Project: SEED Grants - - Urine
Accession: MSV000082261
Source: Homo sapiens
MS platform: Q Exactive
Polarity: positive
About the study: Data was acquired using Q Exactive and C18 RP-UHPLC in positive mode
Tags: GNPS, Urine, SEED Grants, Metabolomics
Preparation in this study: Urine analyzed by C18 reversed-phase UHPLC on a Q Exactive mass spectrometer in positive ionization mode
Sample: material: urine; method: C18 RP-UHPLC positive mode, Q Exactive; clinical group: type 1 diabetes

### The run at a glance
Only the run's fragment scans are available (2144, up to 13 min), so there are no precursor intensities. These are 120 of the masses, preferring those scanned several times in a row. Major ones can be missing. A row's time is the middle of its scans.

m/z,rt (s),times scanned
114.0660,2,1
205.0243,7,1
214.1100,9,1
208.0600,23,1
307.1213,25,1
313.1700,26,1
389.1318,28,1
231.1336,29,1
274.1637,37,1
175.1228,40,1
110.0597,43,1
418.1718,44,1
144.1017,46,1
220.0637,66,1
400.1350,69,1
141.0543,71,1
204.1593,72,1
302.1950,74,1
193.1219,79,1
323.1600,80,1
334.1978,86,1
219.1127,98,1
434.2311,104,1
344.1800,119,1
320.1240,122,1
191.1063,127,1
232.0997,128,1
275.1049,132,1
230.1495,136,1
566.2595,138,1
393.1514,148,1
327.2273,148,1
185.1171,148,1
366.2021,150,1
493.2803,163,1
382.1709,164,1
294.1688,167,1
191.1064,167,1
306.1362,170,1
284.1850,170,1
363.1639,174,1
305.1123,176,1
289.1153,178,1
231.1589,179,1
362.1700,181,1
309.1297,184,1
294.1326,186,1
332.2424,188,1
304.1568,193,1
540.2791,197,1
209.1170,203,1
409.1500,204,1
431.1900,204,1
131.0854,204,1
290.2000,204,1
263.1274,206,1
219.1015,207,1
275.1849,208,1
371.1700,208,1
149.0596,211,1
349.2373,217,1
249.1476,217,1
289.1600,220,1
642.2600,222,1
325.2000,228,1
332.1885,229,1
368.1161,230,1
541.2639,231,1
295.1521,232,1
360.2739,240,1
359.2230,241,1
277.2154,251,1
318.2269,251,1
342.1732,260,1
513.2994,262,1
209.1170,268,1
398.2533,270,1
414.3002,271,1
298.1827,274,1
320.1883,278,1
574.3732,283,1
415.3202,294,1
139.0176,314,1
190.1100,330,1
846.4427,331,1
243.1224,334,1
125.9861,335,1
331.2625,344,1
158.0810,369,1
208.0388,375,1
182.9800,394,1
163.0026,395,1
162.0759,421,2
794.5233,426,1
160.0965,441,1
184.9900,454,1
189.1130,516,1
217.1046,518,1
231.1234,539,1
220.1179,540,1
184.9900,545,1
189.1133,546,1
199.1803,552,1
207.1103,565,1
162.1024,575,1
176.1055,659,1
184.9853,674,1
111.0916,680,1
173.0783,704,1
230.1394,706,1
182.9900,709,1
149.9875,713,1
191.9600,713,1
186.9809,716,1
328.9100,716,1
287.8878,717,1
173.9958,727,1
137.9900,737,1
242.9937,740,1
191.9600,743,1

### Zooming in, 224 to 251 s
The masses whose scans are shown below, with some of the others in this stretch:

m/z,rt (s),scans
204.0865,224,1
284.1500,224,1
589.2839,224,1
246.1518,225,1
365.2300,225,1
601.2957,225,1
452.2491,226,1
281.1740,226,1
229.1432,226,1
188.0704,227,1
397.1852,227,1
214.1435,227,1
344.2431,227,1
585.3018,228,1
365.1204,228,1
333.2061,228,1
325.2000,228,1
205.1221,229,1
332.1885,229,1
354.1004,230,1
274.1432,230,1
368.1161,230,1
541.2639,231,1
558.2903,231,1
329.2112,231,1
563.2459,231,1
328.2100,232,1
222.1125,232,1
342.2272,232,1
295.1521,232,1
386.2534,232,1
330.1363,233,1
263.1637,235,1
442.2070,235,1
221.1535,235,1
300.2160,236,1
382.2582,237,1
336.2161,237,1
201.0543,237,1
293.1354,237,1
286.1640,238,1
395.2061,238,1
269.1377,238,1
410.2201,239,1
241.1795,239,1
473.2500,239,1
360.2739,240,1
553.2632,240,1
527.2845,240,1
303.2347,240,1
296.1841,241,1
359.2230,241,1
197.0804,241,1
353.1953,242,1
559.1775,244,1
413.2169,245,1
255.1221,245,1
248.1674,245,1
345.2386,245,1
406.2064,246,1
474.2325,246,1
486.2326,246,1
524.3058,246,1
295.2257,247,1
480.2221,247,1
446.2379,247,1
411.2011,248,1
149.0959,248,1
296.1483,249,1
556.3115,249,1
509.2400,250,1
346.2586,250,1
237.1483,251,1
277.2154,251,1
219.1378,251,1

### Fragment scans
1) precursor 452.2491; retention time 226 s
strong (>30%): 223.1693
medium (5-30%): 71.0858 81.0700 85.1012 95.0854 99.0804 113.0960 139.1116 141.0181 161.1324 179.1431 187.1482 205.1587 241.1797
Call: Ion C20H38NO10+, likely [M+NH4]+ of C20H34O10; structure open.
Peaks:
  m/z 241.1797 C14H25O3+
  m/z 223.1693 C14H23O2+
  m/z 205.1587 C14H21O+
  m/z 187.1482 C14H19+
  m/z 179.1431 C12H19O+
  m/z 161.1324 C12H17+
  m/z 141.0181 C6H5O4+
  m/z 139.1116 C9H15O+
  m/z 113.0960 C7H13O+
  m/z 99.0804 C6H11O+
  m/z 95.0854 C7H11+
  m/z 85.1012 C6H13+
  m/z 81.0700 C6H9+
  m/z 71.0858 C5H11+

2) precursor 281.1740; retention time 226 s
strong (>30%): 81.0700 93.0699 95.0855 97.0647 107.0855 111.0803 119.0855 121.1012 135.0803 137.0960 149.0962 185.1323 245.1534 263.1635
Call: The ion is C16H25O4+.
Peaks:
  m/z 263.1635 C16H23O3+
  m/z 245.1534 C16H21O2+
  m/z 185.1323 C14H17+
  m/z 149.0962 C10H13O+
  m/z 137.0960 C9H13O+
  m/z 135.0803 C9H11O+
  m/z 121.1012 C9H13+
  m/z 119.0855 C9H11+
  m/z 111.0803 C7H11O+
  m/z 107.0855 C8H11+
  m/z 97.0647 C6H9O+
  m/z 95.0855 C7H11+
  m/z 93.0699 C7H9+
  m/z 81.0700 C6H9+

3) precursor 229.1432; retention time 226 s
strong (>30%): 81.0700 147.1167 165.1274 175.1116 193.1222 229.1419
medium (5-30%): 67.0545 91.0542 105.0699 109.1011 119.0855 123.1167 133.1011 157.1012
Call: Tentative: FA 12:2;O2 (C12H20O4, [M+H]+). Only the carbons, unsaturation and extra oxygens of the chain are known.
Peaks:
  m/z 229.1419 precursor
  m/z 193.1222 C12H17O2+
  m/z 175.1116 C12H15O+
  m/z 165.1274 C11H17O+
  m/z 157.1012 C12H13+
  m/z 147.1167 C11H15+
  m/z 133.1011 C10H13+
  m/z 123.1167 C9H15+
  m/z 119.0855 C9H11+
  m/z 109.1011 C8H13+
  m/z 105.0699 C8H9+
  m/z 91.0542 C7H7+
  m/z 81.0700 C6H9+
  m/z 67.0545 C5H7+

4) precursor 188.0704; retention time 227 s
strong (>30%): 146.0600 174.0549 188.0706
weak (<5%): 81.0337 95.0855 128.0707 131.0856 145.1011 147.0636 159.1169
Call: The ion is C11H10NO2+.
Peaks:
  m/z 188.0706 precursor
  m/z 174.0549 C10H8NO2+
  m/z 146.0600 C9H8NO+

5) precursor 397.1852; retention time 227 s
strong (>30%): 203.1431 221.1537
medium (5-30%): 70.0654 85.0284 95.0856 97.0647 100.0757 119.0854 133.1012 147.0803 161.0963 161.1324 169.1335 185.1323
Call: Ion C20H29O8+, likely [M+H]+ of C20H28O8; structure open. Class: Organooxygen compounds.
Peaks:
  m/z 221.1537 C14H21O2+
  m/z 203.1431 C14H19O+
  m/z 185.1323 C14H17+
  m/z 161.1324 C12H17+
  m/z 161.0963 C11H13O+
  m/z 147.0803 C10H11O+
  m/z 133.1012 C10H13+
  m/z 119.0854 C9H11+
  m/z 97.0647 C6H9O+
  m/z 95.0856 C7H11+
  m/z 85.0284 C4H5O2+

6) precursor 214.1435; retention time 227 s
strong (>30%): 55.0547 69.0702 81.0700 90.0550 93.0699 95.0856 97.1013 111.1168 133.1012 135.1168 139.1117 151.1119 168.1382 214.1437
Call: The ion is C11H20NO3+.
Peaks:
  m/z 214.1437 precursor
  m/z 168.1382 C10H18NO+
  m/z 151.1119 C10H15O+
  m/z 139.1117 C9H15O+
  m/z 135.1168 C10H15+
  m/z 133.1012 C10H13+
  m/z 111.1168 C8H15+
  m/z 97.1013 C7H13+
  m/z 95.0856 C7H11+
  m/z 93.0699 C7H9+
  m/z 90.0550 C3H8NO2+
  m/z 81.0700 C6H9+
  m/z 69.0702 C5H9+
  m/z 55.0547 C4H7+

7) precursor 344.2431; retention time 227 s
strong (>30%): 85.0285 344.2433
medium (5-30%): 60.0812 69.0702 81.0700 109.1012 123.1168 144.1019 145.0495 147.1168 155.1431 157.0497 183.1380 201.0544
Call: Lipid: CAR 11:1;O (C18H33NO5, [M+H]+).
Peaks:
  m/z 344.2433 precursor
  m/z 183.1380 C11H19O2+
  m/z 157.0497 C7H9O4+
  m/z 155.1431 C10H19O+
  m/z 147.1168 C11H15+
  m/z 145.0495 C6H9O4+
  m/z 144.1019 C7H14NO2+
  m/z 123.1168 C9H15+
  m/z 109.1012 C8H13+
  m/z 85.0285 C4H5O2+
  m/z 81.0700 C6H9+
  m/z 69.0702 C5H9+
  m/z 60.0812 C3H10N+

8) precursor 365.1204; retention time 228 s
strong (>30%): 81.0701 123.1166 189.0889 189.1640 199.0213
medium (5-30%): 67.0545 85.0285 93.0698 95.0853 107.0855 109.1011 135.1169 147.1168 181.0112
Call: Ion C16H22NaO8+, likely [M+Na]+ of C16H22O8; structure open.
Peaks:
  m/z 199.0213 C6H8NaO6+
  m/z 189.0889 C10H14NaO2+
  m/z 181.0112 C6H6NaO5+
  m/z 147.1168 C11H15+
  m/z 135.1169 C10H15+
  m/z 123.1166 C9H15+
  m/z 109.1011 C8H13+
  m/z 107.0855 C8H11+
  m/z 95.0853 C7H11+
  m/z 93.0698 C7H9+
  m/z 85.0285 C4H5O2+
  m/z 81.0701 C6H9+
  m/z 67.0545 C5H7+

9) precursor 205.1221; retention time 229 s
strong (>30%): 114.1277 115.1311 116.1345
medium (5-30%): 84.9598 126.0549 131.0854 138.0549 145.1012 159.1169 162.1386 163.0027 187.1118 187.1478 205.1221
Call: Ion formula probably C13H17O2+. Some main peaks are unassigned, so the spectrum may be mixed.

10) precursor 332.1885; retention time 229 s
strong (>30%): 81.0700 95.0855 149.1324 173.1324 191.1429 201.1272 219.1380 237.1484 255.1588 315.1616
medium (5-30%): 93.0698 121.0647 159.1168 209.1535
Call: The ion is C16H30NO4S+.
Peaks:
  m/z 315.1616 C16H27O4S+
  m/z 255.1588 C14H23O4+
  m/z 237.1484 C14H21O3+
  m/z 219.1380 C14H19O2+
  m/z 209.1535 C13H21O2+
  m/z 201.1272 C14H17O+
  m/z 191.1429 C13H19O+
  m/z 173.1324 C13H17+
  m/z 159.1168 C12H15+
  m/z 149.1324 C11H17+
  m/z 121.0647 C8H9O+
  m/z 95.0855 C7H11+
  m/z 93.0698 C7H9+
  m/z 81.0700 C6H9+

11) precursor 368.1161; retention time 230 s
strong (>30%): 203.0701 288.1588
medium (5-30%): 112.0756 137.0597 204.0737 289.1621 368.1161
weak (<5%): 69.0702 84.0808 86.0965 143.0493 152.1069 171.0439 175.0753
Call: Ion C17H22NO6S+, likely [M+H]+ of C17H21NO6S; structure open.
Structure candidates for C17H21NO6S [M+H]+, most likely first:
  COc1cc(C=CC=CC(=O)N2CCCCC2)ccc1OS(=O)(=O)O (in silico) 0.21
  other 0.79
Peaks:
  m/z 368.1161 precursor
  m/z 288.1588 C17H22NO3+
  m/z 203.0701 C12H11O3+
  m/z 175.0753 C11H11O2+
  m/z 152.1069 C9H14NO+
  m/z 137.0597 C8H9O2+
  m/z 112.0756 C6H10NO+
  m/z 86.0965 C5H12N+
  m/z 84.0808 C5H10N+

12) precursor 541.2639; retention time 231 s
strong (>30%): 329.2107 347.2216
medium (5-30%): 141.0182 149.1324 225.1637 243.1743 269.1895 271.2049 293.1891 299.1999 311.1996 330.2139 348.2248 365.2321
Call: Tentatively CC12CCC(OC3OC(C(=O)O)C(O)C(O)C3O)CC1CCC1C2C(=O)CC2(C)C1CCC2(O)C(=O)CO or a related isomer (C27H40O11, [M+H]+). Class: Steroids and steroid derivatives.
Structure candidates for C27H40O11 [M+H]+, most likely first:
  CC12CCC(OC3OC(C(=O)O)C(O)C(O)C3O)CC1CCC1C2C(=O)CC2(C)C1CCC2(O)C(=O)CO 0.33
  CC12CCC(O)CC1CCC1C2C(=O)CC2(C)C1CCC2(O)C(=O)COC1OC(C(=O)O)C(O)C(O)C1O 0.23
  other 0.44
Peaks:
  m/z 365.2321 C21H33O5+
  m/z 347.2216 C21H31O4+
  m/z 329.2107 C21H29O3+
  m/z 311.1996 C21H27O2+
  m/z 299.1999 C20H27O2+
  m/z 293.1891 C21H25O+
  m/z 271.2049 C19H27O+
  m/z 269.1895 C19H25O+
  m/z 243.1743 C17H23O+
  m/z 225.1637 C17H21+
  m/z 149.1324 C11H17+
  m/z 141.0182 C6H5O4+

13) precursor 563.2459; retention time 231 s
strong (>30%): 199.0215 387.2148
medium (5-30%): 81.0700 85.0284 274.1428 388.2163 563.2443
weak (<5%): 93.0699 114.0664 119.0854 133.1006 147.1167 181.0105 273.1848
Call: Comes out with scan 12, and the two masses fit one molecule, C27H40O11, as [M+H]+ there and [M+Na]+ here. That would make the ion C27H40NaO11+.
Structure candidates for C27H40O11 [M+Na]+, most likely first:
  Tetrahydroaldosterone-3-glucuronide, CC12CCC(OC3OC(C(=O)O)C(O)C(O)C3O)CC1CCC1C2C2CC3(C(O)O2)C(C(=O)CO)CCC13 0.16
  CC12CCC(O)CC1CCC1C2C(=O)CC2(C)C1CCC2(O)C(=O)COC1OC(C(=O)O)C(O)C(O)C1O 0.12
  other 0.72
Peaks:
  m/z 563.2443 precursor
  m/z 387.2148 C21H32NaO5+
  m/z 199.0215 C6H8NaO6+
  m/z 85.0284 C4H5O2+
  m/z 81.0700 C6H9+

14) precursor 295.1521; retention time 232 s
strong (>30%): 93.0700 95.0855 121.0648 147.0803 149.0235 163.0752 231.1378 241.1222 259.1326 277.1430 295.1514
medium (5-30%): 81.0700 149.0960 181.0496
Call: Losses from the precursor: H2O to 277.1430. Candidate ion formulas, none certain: C16H23O5+ 0.88. Top candidate: [M+H]+ of C16H22O5. Under C16H23O5+: fragment formulas: 277.1430 C16H21O4+, 259.1326 C16H19O3+, 241.1222 C16H17O2+, 231.1378 C15H19O2+, 181.0496 C9H9O4+, 163.0752 C10H11O2+, 149.0960 C10H13O+, 149.0235 C8H5O3+, 147.0803 C10H11O+, 121.0648 C8H9O+, 95.0855 C7H11+, 93.0700 C7H9+, 81.0700 C6H9+. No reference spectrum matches.

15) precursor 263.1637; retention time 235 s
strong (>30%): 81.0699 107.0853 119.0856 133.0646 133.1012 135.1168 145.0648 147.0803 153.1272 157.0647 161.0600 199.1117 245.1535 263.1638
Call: Likely CC1CCCC=CC2CC(O)CC2C(O)C=CC(=O)O1 (C16H24O4, [M+H-H2O]+).
Structure candidates for C16H24O4 [M+H-H2O]+, most likely first:
  CC1CCCC=CC2CC(O)CC2C(O)C=CC(=O)O1 0.78
  other 0.22
Peaks:
  m/z 263.1638 precursor
  m/z 245.1535 C16H21O2+
  m/z 199.1117 C14H15O+
  m/z 161.0600 C10H9O2+
  m/z 153.1272 C10H17O+
  m/z 147.0803 C10H11O+
  m/z 145.0648 C10H9O+
  m/z 135.1168 C10H15+
  m/z 133.1012 C10H13+
  m/z 133.0646 C9H9O+
  m/z 119.0856 C9H11+
  m/z 107.0853 C8H11+
  m/z 81.0699 C6H9+

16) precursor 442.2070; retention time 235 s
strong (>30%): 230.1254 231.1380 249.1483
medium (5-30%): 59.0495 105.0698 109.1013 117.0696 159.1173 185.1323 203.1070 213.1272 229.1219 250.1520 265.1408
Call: Ion C21H32NO9+, likely [M+NH4]+ of C21H28O9; structure open.
Peaks:
  m/z 249.1483 C15H21O3+
  m/z 231.1380 C15H19O2+
  m/z 229.1219 C15H17O2+
  m/z 213.1272 C15H17O+
  m/z 203.1070 C13H15O2+
  m/z 185.1323 C14H17+
  m/z 159.1173 C12H15+
  m/z 117.0696 C9H9+
  m/z 109.1013 C8H13+
  m/z 105.0698 C8H9+
  m/z 59.0495 C3H7O+

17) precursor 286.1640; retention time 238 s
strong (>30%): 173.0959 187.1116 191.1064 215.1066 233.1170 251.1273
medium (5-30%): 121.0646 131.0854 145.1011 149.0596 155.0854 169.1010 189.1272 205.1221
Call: The ion is C14H24NO5+.
Peaks:
  m/z 251.1273 C14H19O4+
  m/z 233.1170 C14H17O3+
  m/z 215.1066 C14H15O2+
  m/z 205.1221 C13H17O2+
  m/z 191.1064 C12H15O2+
  m/z 189.1272 C13H17O+
  m/z 187.1116 C13H15O+
  m/z 173.0959 C12H13O+
  m/z 169.1010 C13H13+
  m/z 155.0854 C12H11+
  m/z 149.0596 C9H9O2+
  m/z 145.1011 C11H13+
  m/z 131.0854 C10H11+
  m/z 121.0646 C8H9O+

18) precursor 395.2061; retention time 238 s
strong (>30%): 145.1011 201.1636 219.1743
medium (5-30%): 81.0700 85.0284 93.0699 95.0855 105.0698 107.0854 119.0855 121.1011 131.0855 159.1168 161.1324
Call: Ion formula probably C21H31O7+.
Peaks:
  m/z 219.1743 C15H23O+
  m/z 201.1636 C15H21+
  m/z 161.1324 C12H17+
  m/z 159.1168 C12H15+
  m/z 145.1011 C11H13+
  m/z 131.0855 C10H11+
  m/z 121.1011 C9H13+
  m/z 119.0855 C9H11+
  m/z 107.0854 C8H11+
  m/z 105.0698 C8H9+
  m/z 95.0855 C7H11+
  m/z 93.0699 C7H9+
  m/z 85.0284 C4H5O2+
  m/z 81.0700 C6H9+

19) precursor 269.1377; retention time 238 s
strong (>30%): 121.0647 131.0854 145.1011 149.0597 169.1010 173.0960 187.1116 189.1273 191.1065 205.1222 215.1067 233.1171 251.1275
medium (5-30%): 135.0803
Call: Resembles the [M+H]+ spectrum of Verrucarol (CC1=CC2OC3CC(O)C(C)(C2(CO)CC1)C31CO1, m/z 267.1591); the precursor differs by +O -CH2. Ion C14H21O5+, neutral C14H20O5. The link is tentative.
Peaks:
  m/z 251.1275 C14H19O4+
  m/z 233.1171 C14H17O3+
  m/z 215.1067 C14H15O2+
  m/z 205.1222 C13H17O2+
  m/z 191.1065 C12H15O2+
  m/z 189.1273 C13H17O+
  m/z 187.1116 C13H15O+
  m/z 173.0960 C12H13O+
  m/z 169.1010 C13H13+
  m/z 149.0597 C9H9O2+
  m/z 145.1011 C11H13+
  m/z 135.0803 C9H11O+
  m/z 131.0854 C10H11+
  m/z 121.0647 C8H9O+

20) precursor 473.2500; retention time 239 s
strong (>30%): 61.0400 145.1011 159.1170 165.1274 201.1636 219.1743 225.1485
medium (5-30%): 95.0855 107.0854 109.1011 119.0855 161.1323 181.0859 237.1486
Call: Small ions: 165.1274 C11H17O+, 161.1323 C12H17+, 159.1170 C12H15+, 145.1011 C11H13+, 119.0855 C9H11+, 109.1011 C8H13+, 107.0854 C8H11+, 95.0855 C7H11+. Candidate ion formulas, none certain: C22H37N2O9+ 0.19; C25H38NaO7+ 0.11. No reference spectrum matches.

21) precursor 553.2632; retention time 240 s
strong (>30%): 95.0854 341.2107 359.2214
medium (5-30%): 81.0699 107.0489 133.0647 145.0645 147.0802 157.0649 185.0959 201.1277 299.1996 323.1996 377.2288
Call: Ion formula probably C28H41O11+.
Peaks:
  m/z 359.2214 C22H31O4+
  m/z 341.2107 C22H29O3+
  m/z 323.1996 C22H27O2+
  m/z 299.1996 C20H27O2+
  m/z 201.1277 C14H17O+
  m/z 185.0959 C13H13O+
  m/z 157.0649 C11H9O+
  m/z 147.0802 C10H11O+
  m/z 145.0645 C10H9O+
  m/z 133.0647 C9H9O+
  m/z 107.0489 C7H7O+
  m/z 95.0854 C7H11+
  m/z 81.0699 C6H9+

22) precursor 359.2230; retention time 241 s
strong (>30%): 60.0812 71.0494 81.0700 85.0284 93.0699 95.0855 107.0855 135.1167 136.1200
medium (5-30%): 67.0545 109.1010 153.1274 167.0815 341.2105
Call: Small ions: 153.1274 C10H17O+, 135.1167 C10H15+, 109.1010 C8H13+, 107.0855 C8H11+, 95.0855 C7H11+, 93.0699 C7H9+, 85.0284 C4H5O2+, 81.0700 C6H9+, 71.0494 C4H7O+, 67.0545 C5H7+, 60.0812 C3H10N+. Commonly read as 85.0284 (the acylcarnitine marker), though other structures fit. No confident formula. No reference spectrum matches.

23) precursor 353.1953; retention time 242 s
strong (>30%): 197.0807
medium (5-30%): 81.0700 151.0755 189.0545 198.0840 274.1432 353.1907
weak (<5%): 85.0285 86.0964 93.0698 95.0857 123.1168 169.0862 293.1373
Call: Ion C19H29O6+, likely [M+H]+ of C19H28O6; structure open.
Structure candidates for C19H28O6 [M+H]+, most likely first:
  COC1=C(OC)C(=O)C(CCCCCCCCCC(=O)O)=C(C)C1=O 0.08
  COc1c(O)c(C)c(CC=C(C)CCCC(C)C(=O)O)c(O)c1OC (in silico) 0.03
  other 0.89
Peaks:
  m/z 293.1373 C16H21O5+
  m/z 197.0807 C10H13O4+
  m/z 189.0545 C11H9O3+
  m/z 169.0862 C9H13O3+
  m/z 151.0755 C9H11O2+
  m/z 95.0857 C7H11+
  m/z 93.0698 C7H9+
  m/z 81.0700 C6H9+

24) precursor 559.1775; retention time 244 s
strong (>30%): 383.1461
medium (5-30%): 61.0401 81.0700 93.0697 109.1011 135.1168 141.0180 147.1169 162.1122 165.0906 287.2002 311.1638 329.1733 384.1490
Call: Ion formula probably C26H32NaO12+.
Peaks:
  m/z 383.1461 C20H24NaO6+
  m/z 311.1638 C20H23O3+
  m/z 287.2002 C19H27O2+
  m/z 165.0906 C10H13O2+
  m/z 147.1169 C11H15+
  m/z 141.0180 C6H5O4+
  m/z 135.1168 C10H15+
  m/z 109.1011 C8H13+
  m/z 93.0697 C7H9+
  m/z 81.0700 C6H9+

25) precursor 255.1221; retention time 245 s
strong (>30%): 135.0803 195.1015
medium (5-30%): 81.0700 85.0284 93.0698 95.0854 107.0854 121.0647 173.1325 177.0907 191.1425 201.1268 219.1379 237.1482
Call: Ion C13H19O5+, likely [M+H]+ of C13H18O5; structure open.
Structure candidates for C13H18O5 [M+H]+, most likely first:
  3,4-dimethyl-5-carboxyethyl-2-furanbutanoic acid, Cc1c(CCCC(=O)O)oc(CCC(=O)O)c1C 0.35
  4-methyl-5-carboxyethyl-2-furanpentanoic acid, Cc1cc(CCCCC(=O)O)oc1CCC(=O)O 0.10
  other 0.55
Peaks:
  m/z 195.1015 C11H15O3+
  m/z 177.0907 C11H13O2+
  m/z 135.0803 C9H11O+
  m/z 121.0647 C8H9O+
  m/z 107.0854 C8H11+
  m/z 95.0854 C7H11+
  m/z 93.0698 C7H9+
  m/z 85.0284 C4H5O2+
  m/z 81.0700 C6H9+

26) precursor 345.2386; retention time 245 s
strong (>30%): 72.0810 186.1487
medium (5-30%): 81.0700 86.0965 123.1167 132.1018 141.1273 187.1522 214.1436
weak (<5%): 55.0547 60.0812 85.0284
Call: Small ions: 141.1273 C9H17O+, 132.1018 C6H14NO2+, 123.1167 C9H15+, 86.0965 C5H12N+, 81.0700 C6H9+, 72.0810 C4H10N+. Candidate ion formulas, none certain: C17H33N2O5+ 0.31. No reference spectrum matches.

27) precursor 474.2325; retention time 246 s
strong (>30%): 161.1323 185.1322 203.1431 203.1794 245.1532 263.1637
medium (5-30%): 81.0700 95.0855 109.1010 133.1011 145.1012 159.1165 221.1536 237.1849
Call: Ion C22H36NO10+, likely [M+NH4]+ of C22H32O10; structure open.
Peaks:
  m/z 263.1637 C16H23O3+
  m/z 245.1532 C16H21O2+
  m/z 237.1849 C15H25O2+
  m/z 221.1536 C14H21O2+
  m/z 203.1794 C15H23+
  m/z 203.1431 C14H19O+
  m/z 185.1322 C14H17+
  m/z 161.1323 C12H17+
  m/z 159.1165 C12H15+
  m/z 145.1012 C11H13+
  m/z 133.1011 C10H13+
  m/z 109.1010 C8H13+
  m/z 95.0855 C7H11+
  m/z 81.0700 C6H9+

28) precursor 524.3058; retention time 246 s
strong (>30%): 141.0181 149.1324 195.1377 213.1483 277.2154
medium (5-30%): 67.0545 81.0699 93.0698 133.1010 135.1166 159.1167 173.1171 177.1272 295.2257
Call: Ion C24H46NO11+, likely [M+NH4]+ of C24H42O11; structure open.
Peaks:
  m/z 295.2257 C18H31O3+
  m/z 277.2154 C18H29O2+
  m/z 213.1483 C12H21O3+
  m/z 195.1377 C12H19O2+
  m/z 177.1272 C12H17O+
  m/z 173.1171 C9H17O3+
  m/z 159.1167 C12H15+
  m/z 149.1324 C11H17+
  m/z 141.0181 C6H5O4+
  m/z 135.1166 C10H15+
  m/z 133.1010 C10H13+
  m/z 93.0698 C7H9+
  m/z 81.0699 C6H9+
  m/z 67.0545 C5H7+

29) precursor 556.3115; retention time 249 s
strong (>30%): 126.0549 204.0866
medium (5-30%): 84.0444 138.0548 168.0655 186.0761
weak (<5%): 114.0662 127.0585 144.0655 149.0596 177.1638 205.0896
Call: Ion formula probably C28H46NO10+.
Peaks:
  m/z 204.0866 C8H14NO5+
  m/z 186.0761 C8H12NO4+
  m/z 177.1638 C13H21+
  m/z 168.0655 C8H10NO3+
  m/z 138.0548 C7H8NO2+
  m/z 126.0549 C6H8NO2+
  m/z 84.0444 C4H6NO+

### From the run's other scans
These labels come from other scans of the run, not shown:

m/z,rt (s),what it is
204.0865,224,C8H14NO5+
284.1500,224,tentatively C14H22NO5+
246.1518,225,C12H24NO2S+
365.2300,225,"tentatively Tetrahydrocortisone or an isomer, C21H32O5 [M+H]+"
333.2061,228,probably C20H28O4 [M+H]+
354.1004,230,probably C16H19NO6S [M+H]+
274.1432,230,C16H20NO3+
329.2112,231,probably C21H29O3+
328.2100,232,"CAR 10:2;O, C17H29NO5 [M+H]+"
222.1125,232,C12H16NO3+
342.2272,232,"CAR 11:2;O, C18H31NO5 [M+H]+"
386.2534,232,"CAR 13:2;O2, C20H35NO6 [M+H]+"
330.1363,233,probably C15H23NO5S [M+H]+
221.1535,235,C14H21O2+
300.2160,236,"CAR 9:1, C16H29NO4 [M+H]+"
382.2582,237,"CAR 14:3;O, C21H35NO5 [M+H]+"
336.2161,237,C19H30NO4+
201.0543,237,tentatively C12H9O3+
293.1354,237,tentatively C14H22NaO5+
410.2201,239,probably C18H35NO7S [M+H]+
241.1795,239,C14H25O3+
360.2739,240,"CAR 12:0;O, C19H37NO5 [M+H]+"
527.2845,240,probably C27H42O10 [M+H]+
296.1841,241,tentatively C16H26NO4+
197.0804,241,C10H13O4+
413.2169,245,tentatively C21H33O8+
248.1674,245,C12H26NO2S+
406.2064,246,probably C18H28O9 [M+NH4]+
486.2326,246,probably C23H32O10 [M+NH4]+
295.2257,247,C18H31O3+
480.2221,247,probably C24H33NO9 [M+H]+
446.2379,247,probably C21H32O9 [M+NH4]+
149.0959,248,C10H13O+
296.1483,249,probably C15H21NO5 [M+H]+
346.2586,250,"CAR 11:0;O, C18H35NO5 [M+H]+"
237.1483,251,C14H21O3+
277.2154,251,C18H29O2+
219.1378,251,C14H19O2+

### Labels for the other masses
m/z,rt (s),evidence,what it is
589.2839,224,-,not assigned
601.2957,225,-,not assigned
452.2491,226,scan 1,probably C20H34O10 [M+NH4]+
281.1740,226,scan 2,C16H25O4+
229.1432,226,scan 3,"tentatively FA 12:2;O2 or an isomer, C12H20O4 [M+H]+"
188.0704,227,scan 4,C11H10NO2+
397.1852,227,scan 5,probably C20H28O8 [M+H]+
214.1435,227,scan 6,C11H20NO3+
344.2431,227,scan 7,"CAR 11:1;O, C18H33NO5 [M+H]+"
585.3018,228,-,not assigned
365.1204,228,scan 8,probably C16H22O8 [M+Na]+
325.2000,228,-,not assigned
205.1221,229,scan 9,tentatively C13H17O2+ (the spectrum may be mixed)
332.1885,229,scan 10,C16H30NO4S+
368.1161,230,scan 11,probably C17H21NO6S [M+H]+
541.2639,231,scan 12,"tentatively CC12CCC(OC3OC(C(=O)O)C(O)C(O)C3O)CC1CCC1C2C(=O)CC2(C)C1CCC2(O)C(=O)CO or an isomer, C27H40O11 [M+H]+"
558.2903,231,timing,probably [M+NH4]+ of the molecule that gives 541.2639 (C27H40O11)
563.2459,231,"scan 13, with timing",probably [M+Na]+ of the molecule that gives 541.2639 (C27H40O11)
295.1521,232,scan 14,not assigned
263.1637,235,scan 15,"likely CC1CCCC=CC2CC(O)CC2C(O)C=CC(=O)O1, C16H24O4 [M+H-H2O]+"
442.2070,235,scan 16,probably C21H28O9 [M+NH4]+
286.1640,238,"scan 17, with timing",probably [M+NH4]+ of the molecule that gives 269.1377 (C14H20O5)
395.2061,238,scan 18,tentatively C21H31O7+
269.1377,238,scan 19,probably C14H20O5 [M+H]+
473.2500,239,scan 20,not assigned
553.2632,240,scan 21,tentatively C28H41O11+
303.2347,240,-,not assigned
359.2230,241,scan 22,not assigned
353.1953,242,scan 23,probably C19H28O6 [M+H]+
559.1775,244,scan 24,tentatively C26H32NaO12+
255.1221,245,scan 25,probably C13H18O5 [M+H]+
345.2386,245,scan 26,not assigned
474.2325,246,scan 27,probably C22H32O10 [M+NH4]+
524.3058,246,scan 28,probably C24H42O11 [M+NH4]+
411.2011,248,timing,probably [M+H-H2O]+ of the molecule that gives 446.2379 (C21H32O9)
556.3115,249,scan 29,tentatively C28H46NO10+
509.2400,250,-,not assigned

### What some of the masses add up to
- At 231 s, 3 masses probably come from one molecule, tentatively CC12CCC(OC3OC(C(=O)O)C(O)C(O)C3O)CC1CCC1C2C(=O)CC2(C)C1CCC2(O)C(=O)CO or an isomer (C27H40O11): 541.2639 [M+H]+, 563.2459 [M+Na]+ and 558.2903 [M+NH4]+.
- At 238 s, 2 masses probably come from one molecule, C14H20O5: 269.1377 [M+H]+ and 286.1640 [M+NH4]+.
- At 247 s, 2 masses probably come from one molecule, C21H32O9: 446.2379 [M+NH4]+ and 411.2011 [M+H-H2O]+.